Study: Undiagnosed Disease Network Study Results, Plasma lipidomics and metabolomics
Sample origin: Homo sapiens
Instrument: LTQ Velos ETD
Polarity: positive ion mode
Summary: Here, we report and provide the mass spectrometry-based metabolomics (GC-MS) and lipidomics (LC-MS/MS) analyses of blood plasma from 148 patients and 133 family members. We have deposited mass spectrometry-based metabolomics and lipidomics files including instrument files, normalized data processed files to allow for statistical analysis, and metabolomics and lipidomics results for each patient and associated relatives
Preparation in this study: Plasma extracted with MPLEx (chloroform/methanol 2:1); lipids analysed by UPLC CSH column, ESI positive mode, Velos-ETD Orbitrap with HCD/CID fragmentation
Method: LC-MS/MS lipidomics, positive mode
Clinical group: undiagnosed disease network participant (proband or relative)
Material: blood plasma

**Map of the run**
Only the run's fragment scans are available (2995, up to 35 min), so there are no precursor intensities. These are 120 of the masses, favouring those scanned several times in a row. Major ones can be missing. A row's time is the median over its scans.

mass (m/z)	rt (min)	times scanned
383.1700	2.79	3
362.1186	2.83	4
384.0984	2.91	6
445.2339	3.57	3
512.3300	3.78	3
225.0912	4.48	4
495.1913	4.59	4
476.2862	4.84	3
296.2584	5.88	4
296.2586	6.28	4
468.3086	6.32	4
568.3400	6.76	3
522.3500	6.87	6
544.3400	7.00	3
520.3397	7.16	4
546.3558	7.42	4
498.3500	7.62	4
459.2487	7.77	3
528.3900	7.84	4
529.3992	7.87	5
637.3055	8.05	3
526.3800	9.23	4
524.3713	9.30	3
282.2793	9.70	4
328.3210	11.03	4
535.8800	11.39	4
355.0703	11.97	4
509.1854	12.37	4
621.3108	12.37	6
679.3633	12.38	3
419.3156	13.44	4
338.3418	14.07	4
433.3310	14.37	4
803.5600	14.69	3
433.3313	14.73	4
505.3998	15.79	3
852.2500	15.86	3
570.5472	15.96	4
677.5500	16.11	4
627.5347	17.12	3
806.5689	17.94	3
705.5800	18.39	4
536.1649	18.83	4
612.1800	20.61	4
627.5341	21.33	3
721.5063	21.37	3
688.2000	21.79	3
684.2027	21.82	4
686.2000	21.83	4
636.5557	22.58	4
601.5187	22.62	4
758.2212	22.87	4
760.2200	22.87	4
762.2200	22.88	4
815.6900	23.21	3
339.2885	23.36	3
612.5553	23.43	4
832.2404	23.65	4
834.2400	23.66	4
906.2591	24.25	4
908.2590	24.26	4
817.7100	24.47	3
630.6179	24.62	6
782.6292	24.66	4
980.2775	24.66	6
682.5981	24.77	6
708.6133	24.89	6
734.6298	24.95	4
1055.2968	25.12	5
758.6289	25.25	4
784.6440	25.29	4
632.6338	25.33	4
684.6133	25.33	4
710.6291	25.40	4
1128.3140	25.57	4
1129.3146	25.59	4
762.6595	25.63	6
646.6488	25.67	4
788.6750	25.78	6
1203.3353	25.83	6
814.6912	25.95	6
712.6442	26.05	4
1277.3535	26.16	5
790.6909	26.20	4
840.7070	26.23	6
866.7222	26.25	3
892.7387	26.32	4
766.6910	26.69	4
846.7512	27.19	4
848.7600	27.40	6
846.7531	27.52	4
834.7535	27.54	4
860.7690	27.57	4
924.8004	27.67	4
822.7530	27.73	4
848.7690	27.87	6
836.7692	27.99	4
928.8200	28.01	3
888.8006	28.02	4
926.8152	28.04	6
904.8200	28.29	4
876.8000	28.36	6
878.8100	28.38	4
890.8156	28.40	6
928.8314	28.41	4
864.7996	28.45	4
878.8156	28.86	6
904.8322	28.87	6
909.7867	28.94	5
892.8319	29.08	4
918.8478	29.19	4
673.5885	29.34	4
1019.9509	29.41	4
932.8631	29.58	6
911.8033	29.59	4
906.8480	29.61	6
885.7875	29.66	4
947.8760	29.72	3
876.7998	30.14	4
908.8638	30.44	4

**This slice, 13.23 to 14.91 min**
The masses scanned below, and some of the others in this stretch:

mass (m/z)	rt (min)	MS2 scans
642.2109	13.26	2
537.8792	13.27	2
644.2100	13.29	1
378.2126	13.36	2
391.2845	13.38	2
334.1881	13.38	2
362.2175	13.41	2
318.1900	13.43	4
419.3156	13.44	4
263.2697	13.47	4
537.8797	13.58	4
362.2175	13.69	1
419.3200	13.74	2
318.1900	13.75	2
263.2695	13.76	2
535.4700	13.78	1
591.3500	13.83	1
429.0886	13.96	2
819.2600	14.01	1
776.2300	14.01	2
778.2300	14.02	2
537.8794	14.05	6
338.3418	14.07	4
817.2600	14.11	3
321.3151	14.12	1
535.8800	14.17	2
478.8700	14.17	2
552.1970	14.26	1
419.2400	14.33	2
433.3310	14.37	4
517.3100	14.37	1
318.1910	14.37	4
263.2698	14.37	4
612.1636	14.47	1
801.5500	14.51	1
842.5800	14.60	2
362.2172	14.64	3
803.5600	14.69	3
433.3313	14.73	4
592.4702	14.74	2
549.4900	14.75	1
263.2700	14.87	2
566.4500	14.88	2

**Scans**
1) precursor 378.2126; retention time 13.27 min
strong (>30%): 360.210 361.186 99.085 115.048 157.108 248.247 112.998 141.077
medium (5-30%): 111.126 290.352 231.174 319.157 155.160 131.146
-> Best ion formula, uncertain: C17H32NO8+. A better scan would help confirm this.

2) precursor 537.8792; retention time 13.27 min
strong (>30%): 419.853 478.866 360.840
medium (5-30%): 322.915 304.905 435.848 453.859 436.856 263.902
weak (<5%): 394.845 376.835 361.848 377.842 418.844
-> Likely inorganic or metal-containing ion.

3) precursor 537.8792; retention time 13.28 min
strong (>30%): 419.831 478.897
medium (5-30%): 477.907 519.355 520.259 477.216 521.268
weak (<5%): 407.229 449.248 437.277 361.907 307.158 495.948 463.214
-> Likely inorganic or metal-containing ion.

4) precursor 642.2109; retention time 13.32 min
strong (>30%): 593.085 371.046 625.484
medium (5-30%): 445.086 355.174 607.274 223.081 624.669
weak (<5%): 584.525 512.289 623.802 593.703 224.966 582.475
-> Likely siloxane background ion. A better scan would help confirm this.

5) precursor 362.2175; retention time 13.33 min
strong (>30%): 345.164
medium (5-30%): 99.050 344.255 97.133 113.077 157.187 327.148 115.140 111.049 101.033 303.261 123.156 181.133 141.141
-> Ion formula C17H32NO7+; adduct and structure open. A better scan would help confirm this.

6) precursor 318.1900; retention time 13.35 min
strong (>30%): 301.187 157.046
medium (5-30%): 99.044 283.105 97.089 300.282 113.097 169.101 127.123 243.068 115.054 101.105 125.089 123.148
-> Ion formula C15H28NO6+; adduct and structure open. A better scan would help confirm this.

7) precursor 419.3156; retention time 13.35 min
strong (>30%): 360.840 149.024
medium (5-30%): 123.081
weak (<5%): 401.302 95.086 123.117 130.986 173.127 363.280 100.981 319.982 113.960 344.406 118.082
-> Ion C26H43O4+, likely [M+H]+ of C26H42O4; structure open.

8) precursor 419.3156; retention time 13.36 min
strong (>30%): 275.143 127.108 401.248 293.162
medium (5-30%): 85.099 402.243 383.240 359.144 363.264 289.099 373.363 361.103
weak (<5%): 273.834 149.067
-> Best ion formula, uncertain: C26H43O4+. A better scan would help confirm this. Some main peaks are unassigned, so the spectrum may be mixed.

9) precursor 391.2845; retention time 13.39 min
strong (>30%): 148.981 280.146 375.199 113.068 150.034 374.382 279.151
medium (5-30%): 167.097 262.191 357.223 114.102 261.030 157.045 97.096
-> Best ion formula, uncertain: C24H39O4+. A better scan would help confirm this. Some main peaks are unassigned, so the spectrum may be mixed.

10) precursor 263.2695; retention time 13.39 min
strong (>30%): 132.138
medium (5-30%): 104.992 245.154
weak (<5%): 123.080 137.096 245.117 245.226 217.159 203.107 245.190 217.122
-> Best ion formula, uncertain: C14H35N2O2+.

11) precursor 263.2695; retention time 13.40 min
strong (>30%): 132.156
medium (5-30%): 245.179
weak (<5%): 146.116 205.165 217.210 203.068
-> Best ion formula, uncertain: C14H35N2O2+. A better scan would help confirm this. Some main peaks are unassigned, so the spectrum may be mixed.

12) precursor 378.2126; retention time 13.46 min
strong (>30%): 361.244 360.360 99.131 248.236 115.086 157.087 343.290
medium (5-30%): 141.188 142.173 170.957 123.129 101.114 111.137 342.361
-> Best ion formula, uncertain: C17H32NO8+. A better scan would help confirm this.

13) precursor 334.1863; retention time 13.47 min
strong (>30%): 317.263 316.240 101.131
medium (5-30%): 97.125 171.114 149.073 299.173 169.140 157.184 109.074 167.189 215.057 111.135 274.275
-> Unassigned.

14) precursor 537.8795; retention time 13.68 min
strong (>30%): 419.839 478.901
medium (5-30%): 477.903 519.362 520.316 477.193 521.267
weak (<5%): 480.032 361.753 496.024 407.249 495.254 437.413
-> Likely inorganic or metal-containing ion.

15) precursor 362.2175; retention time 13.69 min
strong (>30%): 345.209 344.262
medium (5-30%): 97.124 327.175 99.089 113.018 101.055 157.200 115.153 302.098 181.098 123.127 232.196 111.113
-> Ion formula C17H32NO7+; adduct and structure open. A better scan would help confirm this.

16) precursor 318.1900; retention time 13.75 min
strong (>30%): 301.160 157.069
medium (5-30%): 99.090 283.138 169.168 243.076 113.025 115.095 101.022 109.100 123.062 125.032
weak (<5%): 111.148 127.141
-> Ion formula C15H28NO6+; adduct and structure open. A better scan would help confirm this.

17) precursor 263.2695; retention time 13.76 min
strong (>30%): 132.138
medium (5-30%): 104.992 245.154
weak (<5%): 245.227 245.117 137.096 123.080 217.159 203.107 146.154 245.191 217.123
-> Best ion formula, uncertain: C14H35N2O2+.

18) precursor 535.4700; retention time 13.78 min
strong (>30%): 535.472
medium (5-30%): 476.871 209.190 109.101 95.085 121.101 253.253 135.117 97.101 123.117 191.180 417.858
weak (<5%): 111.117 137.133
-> Best ion formula, uncertain: C34H63O4+. Likely class: Glycerolipids. A better scan would help confirm this.

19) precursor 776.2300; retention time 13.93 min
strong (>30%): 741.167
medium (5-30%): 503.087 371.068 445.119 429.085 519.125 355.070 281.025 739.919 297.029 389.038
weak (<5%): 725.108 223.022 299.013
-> Likely siloxane background ion. A better scan would help confirm this.

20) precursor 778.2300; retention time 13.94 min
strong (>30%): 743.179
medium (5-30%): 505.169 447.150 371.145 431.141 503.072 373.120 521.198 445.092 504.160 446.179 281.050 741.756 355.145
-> Likely siloxane background ion. A better scan would help confirm this.

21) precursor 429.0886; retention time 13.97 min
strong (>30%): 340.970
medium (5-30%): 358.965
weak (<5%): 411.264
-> Likely siloxane background ion. A better scan would help confirm this.

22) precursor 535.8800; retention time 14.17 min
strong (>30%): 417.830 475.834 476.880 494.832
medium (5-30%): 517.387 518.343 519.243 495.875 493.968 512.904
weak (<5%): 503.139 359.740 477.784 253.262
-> Likely inorganic or metal-containing ion.

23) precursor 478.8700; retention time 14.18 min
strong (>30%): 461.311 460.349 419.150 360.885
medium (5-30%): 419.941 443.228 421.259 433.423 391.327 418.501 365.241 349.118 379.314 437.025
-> Likely inorganic or metal-containing ion. A better scan would help confirm this.

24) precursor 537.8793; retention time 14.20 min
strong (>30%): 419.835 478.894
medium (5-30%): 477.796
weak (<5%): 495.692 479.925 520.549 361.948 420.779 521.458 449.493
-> Likely inorganic or metal-containing ion. A better scan would help confirm this.

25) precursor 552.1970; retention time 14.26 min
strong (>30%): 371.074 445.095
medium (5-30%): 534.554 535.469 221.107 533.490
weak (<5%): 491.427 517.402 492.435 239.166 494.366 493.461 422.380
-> Likely siloxane background ion. A better scan would help confirm this.

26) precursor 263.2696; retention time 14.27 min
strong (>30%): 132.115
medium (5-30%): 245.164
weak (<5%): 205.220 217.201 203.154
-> Best ion formula, uncertain: C14H35N2O2+. A better scan would help confirm this.

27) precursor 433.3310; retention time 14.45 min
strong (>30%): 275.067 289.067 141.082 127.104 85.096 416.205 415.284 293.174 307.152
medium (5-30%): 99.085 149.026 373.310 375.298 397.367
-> Best ion formula, uncertain: C27H45O4+. Some main peaks are unassigned, so the spectrum may be mixed.

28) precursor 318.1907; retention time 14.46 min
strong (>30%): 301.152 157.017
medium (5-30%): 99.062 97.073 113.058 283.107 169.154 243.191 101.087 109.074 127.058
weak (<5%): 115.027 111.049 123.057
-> Ion formula C15H28NO6+; adduct and structure open. A better scan would help confirm this.

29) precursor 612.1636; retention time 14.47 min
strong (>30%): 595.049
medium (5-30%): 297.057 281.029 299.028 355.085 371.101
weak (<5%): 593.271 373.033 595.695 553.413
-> Likely siloxane background ion. A better scan would help confirm this.

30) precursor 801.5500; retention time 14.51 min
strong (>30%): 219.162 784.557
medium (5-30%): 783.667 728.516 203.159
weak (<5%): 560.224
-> [M+NH4]+ of C48H69N3O6; a weak lead is Irganox 3114, CC(C)(C)c1cc(Cn2c(=O)n(Cc3cc(C(C)(C)C)c(O)c(C(C)(C)C)c3)c(=O)n(Cc3cc(C(C)(C)C)c(O)c(C(C)(C)C)c3)c2=O)cc(C(C)(C)C)c1O or something close to it. A better scan would help confirm this.
Chance of each structure for C48H69N3O6 [M+NH4]+:
- Irganox 3114, CC(C)(C)c1cc(Cn2c(=O)n(Cc3cc(C(C)(C)C)c(O)c(C(C)(C)C)c3)c(=O)n(Cc3cc(C(C)(C)C)c(O)c(C(C)(C)C)c3)c2=O)cc(C(C)(C)C)c1O 0.28
- other 0.72

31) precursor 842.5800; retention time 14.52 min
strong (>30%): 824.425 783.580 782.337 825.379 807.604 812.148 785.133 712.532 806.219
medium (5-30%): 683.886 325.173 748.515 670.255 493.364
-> Best ion formula, uncertain: C50H76N5O6+. Another ion of the same compound would help confirm this.

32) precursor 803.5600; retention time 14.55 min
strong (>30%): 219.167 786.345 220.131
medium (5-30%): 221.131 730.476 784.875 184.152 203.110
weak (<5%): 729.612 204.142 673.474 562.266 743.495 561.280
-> Best ion formula, uncertain: C48H73N4O6+. What was isolated is the M+2 isotope of that ion.

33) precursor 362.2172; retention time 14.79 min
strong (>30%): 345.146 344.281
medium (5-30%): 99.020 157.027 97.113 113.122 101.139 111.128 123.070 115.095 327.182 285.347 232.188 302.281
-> Ion formula C17H32NO7+; adduct and structure open. A better scan would help confirm this.

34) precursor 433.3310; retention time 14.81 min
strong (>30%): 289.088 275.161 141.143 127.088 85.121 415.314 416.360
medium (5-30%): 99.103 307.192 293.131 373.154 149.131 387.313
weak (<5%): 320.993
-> Best ion formula, uncertain: C27H45O4+. A better scan would help confirm this. Some main peaks are unassigned, so the spectrum may be mixed.

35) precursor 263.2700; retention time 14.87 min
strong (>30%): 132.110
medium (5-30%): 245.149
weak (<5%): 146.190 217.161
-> Best ion formula, uncertain: C14H35N2O2+. A better scan would help confirm this. Some main peaks are unassigned, so the spectrum may be mixed.

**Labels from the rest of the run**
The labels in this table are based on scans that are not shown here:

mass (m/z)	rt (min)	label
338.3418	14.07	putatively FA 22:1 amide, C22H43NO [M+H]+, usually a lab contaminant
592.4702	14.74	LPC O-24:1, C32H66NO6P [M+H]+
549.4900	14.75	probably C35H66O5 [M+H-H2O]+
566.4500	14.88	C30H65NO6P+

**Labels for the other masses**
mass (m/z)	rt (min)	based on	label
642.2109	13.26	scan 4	probably a siloxane background ion
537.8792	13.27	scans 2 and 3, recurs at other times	probably an inorganic or metal-containing ion (perhaps background, or a peak's tail)
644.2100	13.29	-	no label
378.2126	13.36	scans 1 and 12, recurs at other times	tentatively C17H32NO8+ (perhaps background, or a peak's tail)
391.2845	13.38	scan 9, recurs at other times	tentatively C24H39O4+ (the spectrum may be mixed) (perhaps background, or a peak's tail)
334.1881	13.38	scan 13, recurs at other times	no label (perhaps background, or a peak's tail)
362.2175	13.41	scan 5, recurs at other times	probably C17H32NO7+ (perhaps background, or a peak's tail)
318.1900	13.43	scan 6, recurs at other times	probably C15H28NO6+ (perhaps background, or a peak's tail)
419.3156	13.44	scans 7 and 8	probably C26H42O4 [M+H]+
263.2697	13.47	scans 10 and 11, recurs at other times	tentatively C14H35N2O2+ (perhaps background, or a peak's tail)
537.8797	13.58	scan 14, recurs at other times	probably an inorganic or metal-containing ion (perhaps background, or a peak's tail)
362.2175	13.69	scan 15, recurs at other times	probably C17H32NO7+ (perhaps background, or a peak's tail)
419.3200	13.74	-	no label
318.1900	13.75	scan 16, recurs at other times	probably C15H28NO6+ (perhaps background, or a peak's tail)
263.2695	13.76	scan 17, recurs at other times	tentatively C14H35N2O2+ (perhaps background, or a peak's tail)
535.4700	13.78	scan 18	tentatively C34H63O4+
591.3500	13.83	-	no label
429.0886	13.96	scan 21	probably a siloxane background ion
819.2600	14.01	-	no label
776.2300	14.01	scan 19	probably a siloxane background ion
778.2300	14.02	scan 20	probably a siloxane background ion
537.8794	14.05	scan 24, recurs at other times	probably an inorganic or metal-containing ion (perhaps background, or a peak's tail)
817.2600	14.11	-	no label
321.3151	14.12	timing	probably [M+H-NH3]+ of the molecule that gives 338.3418 (putatively FA 22:1 amide), usually a lab contaminant
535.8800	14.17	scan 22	probably an inorganic or metal-containing ion
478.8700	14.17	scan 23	probably an inorganic or metal-containing ion
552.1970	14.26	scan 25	probably a siloxane background ion
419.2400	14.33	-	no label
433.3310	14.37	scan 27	tentatively C27H45O4+ (the spectrum may be mixed)
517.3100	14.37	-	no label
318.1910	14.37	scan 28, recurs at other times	probably C15H28NO6+ (perhaps background, or a peak's tail)
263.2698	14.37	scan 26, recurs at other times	tentatively C14H35N2O2+ (perhaps background, or a peak's tail)
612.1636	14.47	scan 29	probably a siloxane background ion
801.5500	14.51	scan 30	tentatively Irganox 3114 or an isomer, C48H69N3O6 [M+NH4]+, usually a lab contaminant
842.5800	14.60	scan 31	tentatively C50H76N5O6+
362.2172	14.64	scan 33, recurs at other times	probably C17H32NO7+ (perhaps background, or a peak's tail)
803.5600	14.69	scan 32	perhaps an isotope peak of C48H73N4O6+
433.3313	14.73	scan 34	tentatively C27H45O4+ (the spectrum may be mixed)
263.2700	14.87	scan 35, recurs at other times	tentatively C14H35N2O2+ (the spectrum may be mixed) (perhaps background, or a peak's tail)

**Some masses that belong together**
- At 14.07 min, 2 masses probably come from one molecule, putatively FA 22:1 amide (C22H43NO), usually a lab contaminant: 338.3418 [M+H]+ and 321.3151 [M+H-NH3]+.